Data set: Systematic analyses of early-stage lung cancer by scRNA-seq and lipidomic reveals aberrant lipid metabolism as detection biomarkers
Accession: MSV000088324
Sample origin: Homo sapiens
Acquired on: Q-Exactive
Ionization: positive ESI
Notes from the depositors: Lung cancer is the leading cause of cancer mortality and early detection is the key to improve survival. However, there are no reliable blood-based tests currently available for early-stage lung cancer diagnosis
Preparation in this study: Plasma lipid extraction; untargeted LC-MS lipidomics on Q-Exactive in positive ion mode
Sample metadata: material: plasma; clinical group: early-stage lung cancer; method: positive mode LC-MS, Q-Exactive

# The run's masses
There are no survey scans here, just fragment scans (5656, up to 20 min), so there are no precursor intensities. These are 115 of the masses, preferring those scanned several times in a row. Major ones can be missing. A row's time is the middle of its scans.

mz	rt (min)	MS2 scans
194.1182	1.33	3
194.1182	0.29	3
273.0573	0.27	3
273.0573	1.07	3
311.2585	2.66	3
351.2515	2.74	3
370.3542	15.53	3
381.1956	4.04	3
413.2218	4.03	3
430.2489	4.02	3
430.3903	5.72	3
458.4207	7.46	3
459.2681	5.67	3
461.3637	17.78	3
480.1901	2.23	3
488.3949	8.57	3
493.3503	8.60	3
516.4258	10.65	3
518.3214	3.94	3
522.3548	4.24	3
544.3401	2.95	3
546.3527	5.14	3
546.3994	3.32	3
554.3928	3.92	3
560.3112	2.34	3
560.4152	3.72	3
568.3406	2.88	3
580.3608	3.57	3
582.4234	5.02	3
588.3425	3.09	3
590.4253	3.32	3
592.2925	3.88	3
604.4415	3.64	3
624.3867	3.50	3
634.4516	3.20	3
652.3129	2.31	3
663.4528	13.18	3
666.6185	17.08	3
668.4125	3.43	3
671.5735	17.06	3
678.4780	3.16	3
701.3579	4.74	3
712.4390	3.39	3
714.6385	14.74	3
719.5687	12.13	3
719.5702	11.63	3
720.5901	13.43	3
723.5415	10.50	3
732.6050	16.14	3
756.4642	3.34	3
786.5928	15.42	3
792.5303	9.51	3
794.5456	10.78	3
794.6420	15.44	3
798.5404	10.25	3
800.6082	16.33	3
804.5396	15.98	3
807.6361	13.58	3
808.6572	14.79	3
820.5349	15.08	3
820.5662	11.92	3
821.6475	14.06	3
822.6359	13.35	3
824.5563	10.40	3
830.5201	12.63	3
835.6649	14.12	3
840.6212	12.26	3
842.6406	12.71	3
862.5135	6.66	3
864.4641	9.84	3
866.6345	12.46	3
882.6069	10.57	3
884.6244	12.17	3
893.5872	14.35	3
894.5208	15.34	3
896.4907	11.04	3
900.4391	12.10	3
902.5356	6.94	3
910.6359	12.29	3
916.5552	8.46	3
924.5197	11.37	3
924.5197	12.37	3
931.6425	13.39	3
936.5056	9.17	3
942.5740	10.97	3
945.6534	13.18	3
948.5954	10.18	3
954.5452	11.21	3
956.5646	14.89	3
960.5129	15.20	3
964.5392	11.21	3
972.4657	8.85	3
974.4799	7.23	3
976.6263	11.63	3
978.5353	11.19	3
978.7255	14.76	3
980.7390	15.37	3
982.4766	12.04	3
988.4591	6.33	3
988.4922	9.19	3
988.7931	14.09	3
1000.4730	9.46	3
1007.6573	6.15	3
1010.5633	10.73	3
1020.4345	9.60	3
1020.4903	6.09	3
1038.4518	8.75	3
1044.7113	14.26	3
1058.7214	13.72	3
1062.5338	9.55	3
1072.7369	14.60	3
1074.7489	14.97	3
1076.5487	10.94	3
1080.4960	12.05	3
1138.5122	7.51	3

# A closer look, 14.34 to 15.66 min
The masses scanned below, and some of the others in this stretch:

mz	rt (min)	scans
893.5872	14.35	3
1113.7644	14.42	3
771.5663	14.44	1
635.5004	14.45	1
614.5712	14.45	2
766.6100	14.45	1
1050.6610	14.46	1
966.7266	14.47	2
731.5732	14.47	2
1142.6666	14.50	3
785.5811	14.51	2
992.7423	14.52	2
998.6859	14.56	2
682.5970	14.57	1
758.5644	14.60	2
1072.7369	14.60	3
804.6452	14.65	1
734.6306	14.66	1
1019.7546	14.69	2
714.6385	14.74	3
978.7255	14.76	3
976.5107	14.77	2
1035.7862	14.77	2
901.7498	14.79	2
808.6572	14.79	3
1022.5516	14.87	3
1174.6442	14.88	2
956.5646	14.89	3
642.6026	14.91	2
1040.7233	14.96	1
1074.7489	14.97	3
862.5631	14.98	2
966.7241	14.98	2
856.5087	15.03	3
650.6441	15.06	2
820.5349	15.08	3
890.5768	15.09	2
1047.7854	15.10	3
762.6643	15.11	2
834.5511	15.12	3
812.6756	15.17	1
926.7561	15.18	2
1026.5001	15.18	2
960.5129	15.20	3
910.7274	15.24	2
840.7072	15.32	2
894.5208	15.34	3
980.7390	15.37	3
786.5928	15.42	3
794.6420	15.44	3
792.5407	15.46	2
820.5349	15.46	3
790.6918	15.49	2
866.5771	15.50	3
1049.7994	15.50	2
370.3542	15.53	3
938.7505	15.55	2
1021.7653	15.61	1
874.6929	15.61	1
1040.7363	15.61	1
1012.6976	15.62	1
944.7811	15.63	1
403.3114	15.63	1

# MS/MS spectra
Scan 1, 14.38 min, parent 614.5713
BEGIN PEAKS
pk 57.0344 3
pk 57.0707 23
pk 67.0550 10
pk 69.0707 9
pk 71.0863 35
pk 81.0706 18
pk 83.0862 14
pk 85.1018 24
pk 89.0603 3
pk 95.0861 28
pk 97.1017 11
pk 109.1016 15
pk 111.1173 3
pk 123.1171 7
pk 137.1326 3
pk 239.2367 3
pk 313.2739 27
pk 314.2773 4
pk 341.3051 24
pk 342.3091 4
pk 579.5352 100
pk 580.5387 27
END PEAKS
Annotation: DG 16:0_18:0, C37H72O5, [M+NH4]+; diacylglycerol by its class-specific fragments.
Annotated peaks: 57.0707 = C4H9+ | 67.0550 = C5H7+ | 69.0707 = C5H9+ | 71.0863 = C5H11+ | 81.0706 = C6H9+ | 83.0862 = C6H11+ | 85.1018 = C6H13+ | 95.0861 = C7H11+ | 97.1017 = C7H13+ | 109.1016 = C8H13+ | 123.1171 = C9H15+ | 313.2739 = C19H37O3+ | 341.3051 = C21H41O3+ | 579.5352 = C37H71O4+ (loss of H2O + NH3)

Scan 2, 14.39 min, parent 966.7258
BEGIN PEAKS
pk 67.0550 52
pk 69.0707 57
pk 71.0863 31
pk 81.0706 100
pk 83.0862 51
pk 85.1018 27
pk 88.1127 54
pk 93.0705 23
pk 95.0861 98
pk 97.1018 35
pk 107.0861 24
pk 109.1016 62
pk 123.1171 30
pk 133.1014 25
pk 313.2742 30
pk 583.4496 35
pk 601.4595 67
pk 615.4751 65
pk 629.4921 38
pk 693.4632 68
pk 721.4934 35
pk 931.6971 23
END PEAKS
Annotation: Neutral losses: H2O + NH3 to 931.6971. By mass alone: 133.1014 C10H13+, 123.1171 C9H15+, 109.1016 C8H13+, 107.0861 C8H11+, 97.1018 C7H13+, 95.0861 C7H11+, 93.0705 C7H9+, 88.1127 C5H14N+, 85.1018 C6H13+, 83.0862 C6H11+, 81.0706 C6H9+, 71.0863 C5H11+, 69.0707 C5H9+, 67.0550 C5H7+. No formula scored well. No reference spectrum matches.

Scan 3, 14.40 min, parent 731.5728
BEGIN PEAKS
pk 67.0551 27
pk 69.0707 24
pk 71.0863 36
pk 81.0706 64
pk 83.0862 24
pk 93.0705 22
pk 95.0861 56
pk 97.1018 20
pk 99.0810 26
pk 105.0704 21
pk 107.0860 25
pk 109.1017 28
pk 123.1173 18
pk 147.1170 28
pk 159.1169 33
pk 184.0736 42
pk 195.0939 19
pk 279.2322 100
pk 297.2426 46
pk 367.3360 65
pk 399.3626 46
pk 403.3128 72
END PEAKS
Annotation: By mass alone: 123.1173 C9H15+, 109.1017 C8H13+, 107.0860 C8H11+, 105.0704 C8H9+, 97.1018 C7H13+, 95.0861 C7H11+, 93.0705 C7H9+, 83.0862 C6H11+, 81.0706 C6H9+, 71.0863 C5H11+, 69.0707 C5H9+, 67.0551 C5H7+. Formula candidates: C45H80O5P+, score 0.13. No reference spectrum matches.

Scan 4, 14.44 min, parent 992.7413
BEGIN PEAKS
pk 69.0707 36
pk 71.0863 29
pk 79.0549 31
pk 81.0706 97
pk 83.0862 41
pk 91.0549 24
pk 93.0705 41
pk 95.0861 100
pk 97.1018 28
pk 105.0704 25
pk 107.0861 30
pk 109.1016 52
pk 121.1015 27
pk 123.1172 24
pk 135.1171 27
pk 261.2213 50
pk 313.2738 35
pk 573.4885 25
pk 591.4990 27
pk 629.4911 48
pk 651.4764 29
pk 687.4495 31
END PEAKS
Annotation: By mass alone: 135.1171 C10H15+, 123.1172 C9H15+, 121.1015 C9H13+, 109.1016 C8H13+, 107.0861 C8H11+, 105.0704 C8H9+, 97.1018 C7H13+, 95.0861 C7H11+, 93.0705 C7H9+, 91.0549 C7H7+, 83.0862 C6H11+, 81.0706 C6H9+, 79.0549 C6H7+, 71.0863 C5H11+, 69.0707 C5H9+. Commonly read as 91.0549 (benzyl or tropylium), though other structures fit. No formula scored well. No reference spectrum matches.

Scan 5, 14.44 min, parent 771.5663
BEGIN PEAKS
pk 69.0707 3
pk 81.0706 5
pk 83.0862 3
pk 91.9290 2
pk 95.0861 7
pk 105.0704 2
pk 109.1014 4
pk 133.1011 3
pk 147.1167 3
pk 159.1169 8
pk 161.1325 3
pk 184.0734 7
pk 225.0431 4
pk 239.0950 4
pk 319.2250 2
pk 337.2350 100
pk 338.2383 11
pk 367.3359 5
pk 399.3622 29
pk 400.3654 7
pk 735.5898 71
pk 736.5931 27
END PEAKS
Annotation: Neutral losses: HCl to 735.5898. By mass alone: 95.0861 C7H11+. No formula scored well. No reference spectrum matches.

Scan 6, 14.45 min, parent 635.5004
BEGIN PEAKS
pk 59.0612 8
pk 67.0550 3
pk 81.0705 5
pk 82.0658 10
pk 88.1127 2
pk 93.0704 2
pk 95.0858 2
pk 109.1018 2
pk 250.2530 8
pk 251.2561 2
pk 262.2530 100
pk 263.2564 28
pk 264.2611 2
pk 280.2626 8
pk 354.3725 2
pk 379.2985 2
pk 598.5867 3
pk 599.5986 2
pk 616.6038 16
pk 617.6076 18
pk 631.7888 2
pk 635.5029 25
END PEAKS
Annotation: Elutes with scan 1, and together they fit one molecule, C37H72O5, as [M+NH4]+ there and [M+K]+ here. So this ion is probably C37H72KO5+.

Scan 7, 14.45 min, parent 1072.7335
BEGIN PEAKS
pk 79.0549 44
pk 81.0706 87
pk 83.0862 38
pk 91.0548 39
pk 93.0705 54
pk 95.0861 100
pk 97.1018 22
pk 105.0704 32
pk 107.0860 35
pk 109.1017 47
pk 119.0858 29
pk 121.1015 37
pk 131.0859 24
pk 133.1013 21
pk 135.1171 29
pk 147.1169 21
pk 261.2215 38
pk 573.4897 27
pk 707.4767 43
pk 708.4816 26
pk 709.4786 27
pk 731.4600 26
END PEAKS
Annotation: By mass alone: 135.1171 C10H15+, 131.0859 C10H11+, 121.1015 C9H13+, 119.0858 C9H11+, 109.1017 C8H13+, 107.0860 C8H11+, 105.0704 C8H9+, 97.1018 C7H13+, 95.0861 C7H11+, 93.0705 C7H9+, 91.0548 C7H7+, 83.0862 C6H11+, 81.0706 C6H9+, 79.0549 C6H7+. Commonly read as 91.0548 (benzyl or tropylium), though other structures fit. No formula scored well. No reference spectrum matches.

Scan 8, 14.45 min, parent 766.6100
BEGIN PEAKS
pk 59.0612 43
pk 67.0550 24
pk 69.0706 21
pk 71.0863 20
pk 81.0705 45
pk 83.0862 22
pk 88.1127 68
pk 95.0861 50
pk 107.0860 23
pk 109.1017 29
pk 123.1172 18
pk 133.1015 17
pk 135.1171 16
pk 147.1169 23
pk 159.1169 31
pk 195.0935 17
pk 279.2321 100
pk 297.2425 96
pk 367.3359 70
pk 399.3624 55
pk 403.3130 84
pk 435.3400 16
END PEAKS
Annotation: By mass alone: 135.1171 C10H15+, 133.1015 C10H13+, 123.1172 C9H15+, 109.1017 C8H13+, 107.0860 C8H11+, 95.0861 C7H11+, 88.1127 C5H14N+, 83.0862 C6H11+, 81.0705 C6H9+, 71.0863 C5H11+, 69.0706 C5H9+, 67.0550 C5H7+, 59.0612 C2H7N2+. No formula scored well. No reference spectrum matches.

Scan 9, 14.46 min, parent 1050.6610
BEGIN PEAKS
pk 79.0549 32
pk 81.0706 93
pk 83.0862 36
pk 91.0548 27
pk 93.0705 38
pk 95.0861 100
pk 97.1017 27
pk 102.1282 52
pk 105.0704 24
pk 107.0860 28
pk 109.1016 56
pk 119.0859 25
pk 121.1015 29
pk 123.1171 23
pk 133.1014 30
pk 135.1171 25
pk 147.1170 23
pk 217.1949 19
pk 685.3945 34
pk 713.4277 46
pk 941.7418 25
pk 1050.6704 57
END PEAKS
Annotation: By mass alone: 135.1171 C10H15+, 133.1014 C10H13+, 123.1171 C9H15+, 121.1015 C9H13+, 119.0859 C9H11+, 109.1016 C8H13+, 107.0860 C8H11+, 105.0704 C8H9+, 102.1282 C6H16N+, 97.1017 C7H13+, 95.0861 C7H11+, 93.0705 C7H9+, 91.0548 C7H7+, 83.0862 C6H11+, 81.0706 C6H9+, 79.0549 C6H7+. Commonly read as 91.0548 (benzyl or tropylium), though other structures fit. No formula scored well. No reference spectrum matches.

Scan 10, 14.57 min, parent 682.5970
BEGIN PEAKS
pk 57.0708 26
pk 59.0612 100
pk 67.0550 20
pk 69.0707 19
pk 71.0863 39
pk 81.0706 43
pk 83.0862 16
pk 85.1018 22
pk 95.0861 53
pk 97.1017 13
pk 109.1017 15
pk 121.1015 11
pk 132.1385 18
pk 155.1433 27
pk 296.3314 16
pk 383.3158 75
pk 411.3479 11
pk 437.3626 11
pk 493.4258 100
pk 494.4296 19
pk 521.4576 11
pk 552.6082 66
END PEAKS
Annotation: Ion formula C41H80NO6+; adduct and structure open. (p = 0.99). Likely class: Glycerolipids.
Annotated peaks: 57.0708 = C4H9+ | 67.0550 = C5H7+ | 69.0707 = C5H9+ | 71.0863 = C5H11+ | 81.0706 = C6H9+ | 83.0862 = C6H11+ | 85.1018 = C6H13+ | 95.0861 = C7H11+ | 97.1017 = C7H13+ | 109.1017 = C8H13+ | 121.1015 = C9H13+ | 155.1433 = C10H19O+ | 296.3314 = C20H42N+ | 383.3158 = C23H43O4+ | 411.3479 = C25H47O4+ | 437.3626 = C27H49O4+ | 493.4258 = C31H57O4+ | 521.4576 = C33H61O4+ | 552.6082 = C37H78NO+

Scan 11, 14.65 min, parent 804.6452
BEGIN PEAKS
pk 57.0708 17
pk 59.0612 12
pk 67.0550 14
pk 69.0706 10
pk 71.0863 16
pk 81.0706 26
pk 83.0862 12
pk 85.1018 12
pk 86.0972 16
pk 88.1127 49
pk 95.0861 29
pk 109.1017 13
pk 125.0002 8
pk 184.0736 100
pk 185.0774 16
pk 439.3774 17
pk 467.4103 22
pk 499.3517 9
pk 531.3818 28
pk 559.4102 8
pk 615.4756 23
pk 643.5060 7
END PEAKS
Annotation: [M+H]+ of PC 37:0, C45H90NO8P (rule-based lipid annotation).
Annotated peaks: 57.0708 = C4H9+ | 67.0550 = C5H7+ | 69.0706 = C5H9+ | 71.0863 = C5H11+ | 81.0706 = C6H9+ | 83.0862 = C6H11+ | 85.1018 = C6H13+ | 86.0972 = C5H12N+ | 88.1127 = C5H14N+ | 95.0861 = C7H11+ | 109.1017 = C8H13+ | 125.0002 = C2H6O4P+ | 439.3774 = C27H51O4+ | 467.4103 = C29H55O4+ | 531.3818 = C29H56O6P+ | 615.4756 = C35H68O6P+ | 643.5060 = C37H72O6P+

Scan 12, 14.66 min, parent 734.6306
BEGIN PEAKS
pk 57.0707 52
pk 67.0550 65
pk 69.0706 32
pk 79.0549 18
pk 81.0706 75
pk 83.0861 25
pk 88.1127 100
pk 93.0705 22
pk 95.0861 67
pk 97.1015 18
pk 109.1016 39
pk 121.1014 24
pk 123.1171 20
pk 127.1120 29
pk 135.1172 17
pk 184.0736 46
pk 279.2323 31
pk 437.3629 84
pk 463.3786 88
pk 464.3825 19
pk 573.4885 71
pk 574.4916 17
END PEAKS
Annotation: Level 4: C45H84NO6+.
Annotated peaks: 57.0707 = C4H9+ | 67.0550 = C5H7+ | 69.0706 = C5H9+ | 79.0549 = C6H7+ | 81.0706 = C6H9+ | 83.0861 = C6H11+ | 93.0705 = C7H9+ | 95.0861 = C7H11+ | 97.1015 = C7H13+ | 109.1016 = C8H13+ | 121.1014 = C9H13+ | 123.1171 = C9H15+ | 127.1120 = C8H15O+ | 135.1172 = C10H15+ | 279.2323 = C18H31O2+ | 437.3629 = C27H49O4+ | 463.3786 = C29H51O4+ | 573.4885 = C37H65O4+

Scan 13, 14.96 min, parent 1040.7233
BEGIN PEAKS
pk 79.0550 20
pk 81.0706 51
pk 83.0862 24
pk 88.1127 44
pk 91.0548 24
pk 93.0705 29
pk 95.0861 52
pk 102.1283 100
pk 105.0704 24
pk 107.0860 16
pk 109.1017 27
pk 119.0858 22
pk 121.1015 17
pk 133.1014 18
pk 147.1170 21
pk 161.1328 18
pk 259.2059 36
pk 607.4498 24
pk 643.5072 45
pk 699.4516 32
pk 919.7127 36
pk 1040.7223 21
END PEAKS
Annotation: By mass alone: 161.1328 C12H17+, 133.1014 C10H13+, 121.1015 C9H13+, 119.0858 C9H11+, 109.1017 C8H13+, 107.0860 C8H11+, 105.0704 C8H9+, 102.1283 C6H16N+, 95.0861 C7H11+, 93.0705 C7H9+, 91.0548 C7H7+, 88.1127 C5H14N+, 83.0862 C6H11+, 81.0706 C6H9+, 79.0550 C6H7+. Commonly read as 91.0548 (benzyl or tropylium), though other structures fit. No formula scored well. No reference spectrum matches.

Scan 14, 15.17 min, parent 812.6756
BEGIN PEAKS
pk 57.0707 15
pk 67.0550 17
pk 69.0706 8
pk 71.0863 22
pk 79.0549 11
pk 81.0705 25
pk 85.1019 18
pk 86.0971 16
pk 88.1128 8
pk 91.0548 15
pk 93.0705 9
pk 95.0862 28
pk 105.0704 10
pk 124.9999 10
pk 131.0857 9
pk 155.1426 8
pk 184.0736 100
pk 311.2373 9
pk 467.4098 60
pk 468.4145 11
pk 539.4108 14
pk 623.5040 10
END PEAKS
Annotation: Precursor ion composition C51H90NO6+; no structure assigned.
Annotated peaks: 57.0707 = C4H9+ | 67.0550 = C5H7+ | 69.0706 = C5H9+ | 71.0863 = C5H11+ | 79.0549 = C6H7+ | 81.0705 = C6H9+ | 85.1019 = C6H13+ | 86.0971 = C5H12N+ | 88.1128 = C5H14N+ | 91.0548 = C7H7+ | 93.0705 = C7H9+ | 95.0862 = C7H11+ | 105.0704 = C8H9+ | 131.0857 = C10H11+ | 155.1426 = C10H19O+ | 311.2373 = C22H31O+ | 467.4098 = C29H55O4+ | 539.4108 = C35H55O4+ | 623.5040 = C41H67O4+

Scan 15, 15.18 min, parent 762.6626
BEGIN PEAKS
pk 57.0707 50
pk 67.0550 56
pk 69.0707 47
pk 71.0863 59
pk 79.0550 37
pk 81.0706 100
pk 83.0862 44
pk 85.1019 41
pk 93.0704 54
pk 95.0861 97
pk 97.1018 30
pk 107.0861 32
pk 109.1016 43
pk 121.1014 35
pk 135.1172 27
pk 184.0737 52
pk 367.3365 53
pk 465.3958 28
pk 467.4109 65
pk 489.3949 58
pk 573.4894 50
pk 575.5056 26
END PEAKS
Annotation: triacylglycerol; TG 44:3; C47H84O6; [M+NH4]+.
Annotated peaks: 57.0707 = C4H9+ | 67.0550 = C5H7+ | 69.0707 = C5H9+ | 71.0863 = C5H11+ | 79.0550 = C6H7+ | 81.0706 = C6H9+ | 83.0862 = C6H11+ | 85.1019 = C6H13+ | 93.0704 = C7H9+ | 95.0861 = C7H11+ | 97.1018 = C7H13+ | 107.0861 = C8H11+ | 109.1016 = C8H13+ | 121.1014 = C9H13+ | 135.1172 = C10H15+ | 367.3365 = C27H43+ | 465.3958 = C29H53O4+ | 467.4109 = C29H55O4+ | 489.3949 = C31H53O4+ | 573.4894 = C37H65O4+ | 575.5056 = C37H67O4+

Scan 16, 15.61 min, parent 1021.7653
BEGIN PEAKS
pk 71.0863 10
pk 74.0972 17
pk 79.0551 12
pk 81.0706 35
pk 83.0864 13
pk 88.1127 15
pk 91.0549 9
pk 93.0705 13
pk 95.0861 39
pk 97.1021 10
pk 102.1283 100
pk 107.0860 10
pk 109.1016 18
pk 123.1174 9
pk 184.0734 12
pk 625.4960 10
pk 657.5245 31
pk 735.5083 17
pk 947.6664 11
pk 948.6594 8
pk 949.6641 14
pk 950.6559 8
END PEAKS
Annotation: Best ion formula, uncertain: C65H106KO6+. This ion alone may not settle the call. (p = 0.55).
Annotated peaks: 71.0863 = C5H11+ | 79.0551 = C6H7+ | 81.0706 = C6H9+ | 83.0864 = C6H11+ | 91.0549 = C7H7+ | 93.0705 = C7H9+ | 95.0861 = C7H11+ | 97.1021 = C7H13+ | 107.0860 = C8H11+ | 109.1016 = C8H13+ | 123.1174 = C9H15+ | 735.5083 = C48H72KO3+ | 949.6641 = C60H94KO6+ (loss of C5H12)

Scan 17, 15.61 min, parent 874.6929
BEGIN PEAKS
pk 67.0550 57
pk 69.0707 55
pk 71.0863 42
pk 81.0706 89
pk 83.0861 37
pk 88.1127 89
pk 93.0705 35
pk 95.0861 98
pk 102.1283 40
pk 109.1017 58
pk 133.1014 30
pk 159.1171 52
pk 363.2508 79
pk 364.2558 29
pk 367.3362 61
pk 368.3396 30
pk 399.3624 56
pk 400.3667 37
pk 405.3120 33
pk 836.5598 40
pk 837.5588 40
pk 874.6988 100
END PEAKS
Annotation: Best ion formula, uncertain: C55H94NaO6+.

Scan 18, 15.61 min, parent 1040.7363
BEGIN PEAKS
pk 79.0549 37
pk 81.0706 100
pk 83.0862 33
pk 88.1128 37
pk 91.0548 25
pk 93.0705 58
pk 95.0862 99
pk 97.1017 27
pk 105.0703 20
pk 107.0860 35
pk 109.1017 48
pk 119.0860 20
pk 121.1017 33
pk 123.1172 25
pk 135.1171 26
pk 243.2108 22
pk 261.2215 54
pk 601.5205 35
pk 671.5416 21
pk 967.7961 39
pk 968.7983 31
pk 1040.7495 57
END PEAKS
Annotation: By mass alone: 135.1171 C10H15+, 123.1172 C9H15+, 121.1017 C9H13+, 119.0860 C9H11+, 109.1017 C8H13+, 107.0860 C8H11+, 105.0703 C8H9+, 97.1017 C7H13+, 95.0862 C7H11+, 93.0705 C7H9+, 91.0548 C7H7+, 88.1128 C5H14N+, 83.0862 C6H11+, 81.0706 C6H9+, 79.0549 C6H7+. Commonly read as 91.0548 (benzyl or tropylium), though other structures fit. No formula scored well. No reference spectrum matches.

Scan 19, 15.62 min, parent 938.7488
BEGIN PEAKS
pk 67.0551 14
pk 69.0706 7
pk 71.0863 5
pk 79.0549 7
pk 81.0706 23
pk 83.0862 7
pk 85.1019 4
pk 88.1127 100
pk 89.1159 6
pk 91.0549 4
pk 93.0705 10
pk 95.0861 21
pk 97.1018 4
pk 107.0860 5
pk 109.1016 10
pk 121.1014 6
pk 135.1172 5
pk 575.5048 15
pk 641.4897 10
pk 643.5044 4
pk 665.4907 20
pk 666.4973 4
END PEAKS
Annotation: Best ion formula, uncertain: C58H100NO8+. This ion alone may not settle the call. (p = 0.72).
Annotated peaks: 67.0551 = C5H7+ | 69.0706 = C5H9+ | 71.0863 = C5H11+ | 79.0549 = C6H7+ | 81.0706 = C6H9+ | 83.0862 = C6H11+ | 85.1019 = C6H13+ | 88.1127 = C5H14N+ | 91.0549 = C7H7+ | 93.0705 = C7H9+ | 95.0861 = C7H11+ | 107.0860 = C8H11+ | 109.1016 = C8H13+ | 121.1014 = C9H13+ | 135.1172 = C10H15+ | 575.5048 = C37H67O4+ | 666.4973 = C38H68NO8+

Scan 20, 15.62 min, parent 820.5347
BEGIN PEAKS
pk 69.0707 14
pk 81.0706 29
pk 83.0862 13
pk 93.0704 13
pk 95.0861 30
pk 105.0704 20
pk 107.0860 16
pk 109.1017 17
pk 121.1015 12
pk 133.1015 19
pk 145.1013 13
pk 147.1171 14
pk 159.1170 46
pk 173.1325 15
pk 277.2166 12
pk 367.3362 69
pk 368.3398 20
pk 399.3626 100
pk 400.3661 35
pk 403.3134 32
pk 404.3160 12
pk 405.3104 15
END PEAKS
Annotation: By mass alone: 133.1015 C10H13+, 121.1015 C9H13+, 109.1017 C8H13+, 107.0860 C8H11+, 105.0704 C8H9+, 95.0861 C7H11+, 93.0704 C7H9+, 83.0862 C6H11+, 81.0706 C6H9+, 69.0707 C5H9+. No formula scored well. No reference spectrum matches.

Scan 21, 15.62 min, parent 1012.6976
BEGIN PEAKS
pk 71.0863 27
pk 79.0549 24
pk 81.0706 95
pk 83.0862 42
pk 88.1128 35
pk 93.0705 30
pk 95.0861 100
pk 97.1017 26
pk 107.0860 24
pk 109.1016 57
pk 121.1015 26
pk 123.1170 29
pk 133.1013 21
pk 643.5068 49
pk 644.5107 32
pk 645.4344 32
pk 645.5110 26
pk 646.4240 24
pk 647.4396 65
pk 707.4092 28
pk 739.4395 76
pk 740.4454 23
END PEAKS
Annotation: By mass alone: 123.1170 C9H15+, 121.1015 C9H13+, 109.1016 C8H13+, 107.0860 C8H11+, 97.1017 C7H13+, 95.0861 C7H11+, 93.0705 C7H9+, 88.1128 C5H14N+, 83.0862 C6H11+, 81.0706 C6H9+, 79.0549 C6H7+, 71.0863 C5H11+. No formula scored well. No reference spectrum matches.

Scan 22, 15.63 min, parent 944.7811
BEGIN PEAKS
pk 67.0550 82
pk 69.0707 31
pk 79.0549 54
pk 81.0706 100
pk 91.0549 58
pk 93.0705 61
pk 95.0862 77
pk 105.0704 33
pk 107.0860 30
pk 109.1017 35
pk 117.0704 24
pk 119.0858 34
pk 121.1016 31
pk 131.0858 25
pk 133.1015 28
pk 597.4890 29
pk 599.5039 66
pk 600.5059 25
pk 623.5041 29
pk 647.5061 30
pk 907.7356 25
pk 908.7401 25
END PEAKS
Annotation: By mass alone: 133.1015 C10H13+, 131.0858 C10H11+, 121.1016 C9H13+, 119.0858 C9H11+, 117.0704 C9H9+, 109.1017 C8H13+, 107.0860 C8H11+, 105.0704 C8H9+, 95.0862 C7H11+, 93.0705 C7H9+, 91.0549 C7H7+, 81.0706 C6H9+, 79.0549 C6H7+, 69.0707 C5H9+, 67.0550 C5H7+. Commonly read as 91.0549 (benzyl or tropylium), though other structures fit. No formula scored well. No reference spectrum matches.

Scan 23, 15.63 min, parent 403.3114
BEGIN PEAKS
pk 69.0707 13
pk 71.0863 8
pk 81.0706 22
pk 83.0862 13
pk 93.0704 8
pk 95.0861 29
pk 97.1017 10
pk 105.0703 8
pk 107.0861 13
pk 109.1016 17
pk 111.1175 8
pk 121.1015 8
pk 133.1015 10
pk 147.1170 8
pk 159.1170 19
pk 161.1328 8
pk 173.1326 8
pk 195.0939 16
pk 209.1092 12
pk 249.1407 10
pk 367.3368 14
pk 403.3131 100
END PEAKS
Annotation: Neutral losses: HCl to 367.3368. By mass alone: 161.1328 C12H17+, 133.1015 C10H13+, 121.1015 C9H13+, 111.1175 C8H15+, 109.1016 C8H13+, 107.0861 C8H11+, 105.0703 C8H9+, 97.1017 C7H13+, 95.0861 C7H11+, 93.0704 C7H9+, 83.0862 C6H11+, 81.0706 C6H9+, 71.0863 C5H11+, 69.0707 C5H9+. Formula candidates: C28H39N2+, score 0.32. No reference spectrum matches.

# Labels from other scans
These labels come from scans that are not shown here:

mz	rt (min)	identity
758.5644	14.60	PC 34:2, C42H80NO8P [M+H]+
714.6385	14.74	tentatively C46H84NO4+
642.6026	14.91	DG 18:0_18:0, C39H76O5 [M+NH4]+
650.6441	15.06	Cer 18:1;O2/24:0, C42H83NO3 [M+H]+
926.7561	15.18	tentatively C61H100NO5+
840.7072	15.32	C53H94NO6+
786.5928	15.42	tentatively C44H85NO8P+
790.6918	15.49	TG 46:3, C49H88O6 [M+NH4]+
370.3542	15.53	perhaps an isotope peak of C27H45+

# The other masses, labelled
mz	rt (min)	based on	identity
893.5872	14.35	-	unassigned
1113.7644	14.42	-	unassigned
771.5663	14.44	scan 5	unassigned
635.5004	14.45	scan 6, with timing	probably [M+K]+ of the molecule that gives 614.5712 (DG 16:0_18:0)
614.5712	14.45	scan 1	DG 16:0_18:0, C37H72O5 [M+NH4]+
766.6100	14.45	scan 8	unassigned
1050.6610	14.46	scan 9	unassigned
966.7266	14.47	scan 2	unassigned
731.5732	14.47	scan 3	unassigned
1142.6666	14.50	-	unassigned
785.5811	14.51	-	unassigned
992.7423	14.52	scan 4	unassigned
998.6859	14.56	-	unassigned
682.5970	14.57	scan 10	C41H80NO6+
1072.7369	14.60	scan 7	unassigned
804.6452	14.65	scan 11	PC 37:0, C45H90NO8P [M+H]+
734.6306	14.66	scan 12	C45H84NO6+
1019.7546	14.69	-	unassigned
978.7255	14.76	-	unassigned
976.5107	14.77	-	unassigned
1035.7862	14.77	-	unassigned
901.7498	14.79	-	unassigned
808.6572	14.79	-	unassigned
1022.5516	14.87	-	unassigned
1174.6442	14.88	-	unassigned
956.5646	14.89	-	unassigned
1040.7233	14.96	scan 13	unassigned
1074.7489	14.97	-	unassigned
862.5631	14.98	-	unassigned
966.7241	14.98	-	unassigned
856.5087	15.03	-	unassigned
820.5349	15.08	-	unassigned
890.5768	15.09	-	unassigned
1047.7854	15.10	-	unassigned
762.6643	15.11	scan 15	TG 44:3, C47H84O6 [M+NH4]+
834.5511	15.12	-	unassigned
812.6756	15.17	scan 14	C51H90NO6+
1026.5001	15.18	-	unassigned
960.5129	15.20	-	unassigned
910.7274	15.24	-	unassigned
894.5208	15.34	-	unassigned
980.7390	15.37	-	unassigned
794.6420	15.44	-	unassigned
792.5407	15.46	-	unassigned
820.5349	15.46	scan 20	unassigned
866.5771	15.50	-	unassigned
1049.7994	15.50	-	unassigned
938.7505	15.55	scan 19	tentatively C58H100NO8+
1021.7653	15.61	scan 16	tentatively C65H106KO6+
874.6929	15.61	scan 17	perhaps an isotope peak of C55H94NaO6+
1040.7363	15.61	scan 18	unassigned
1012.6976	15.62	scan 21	unassigned
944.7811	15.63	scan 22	unassigned
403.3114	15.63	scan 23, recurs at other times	unassigned (perhaps background, or a peak's tail)

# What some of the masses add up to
- At 14.45 min, 2 masses probably come from one molecule, DG 16:0_18:0 (C37H72O5): 614.5712 [M+NH4]+ and 635.5004 [M+K]+.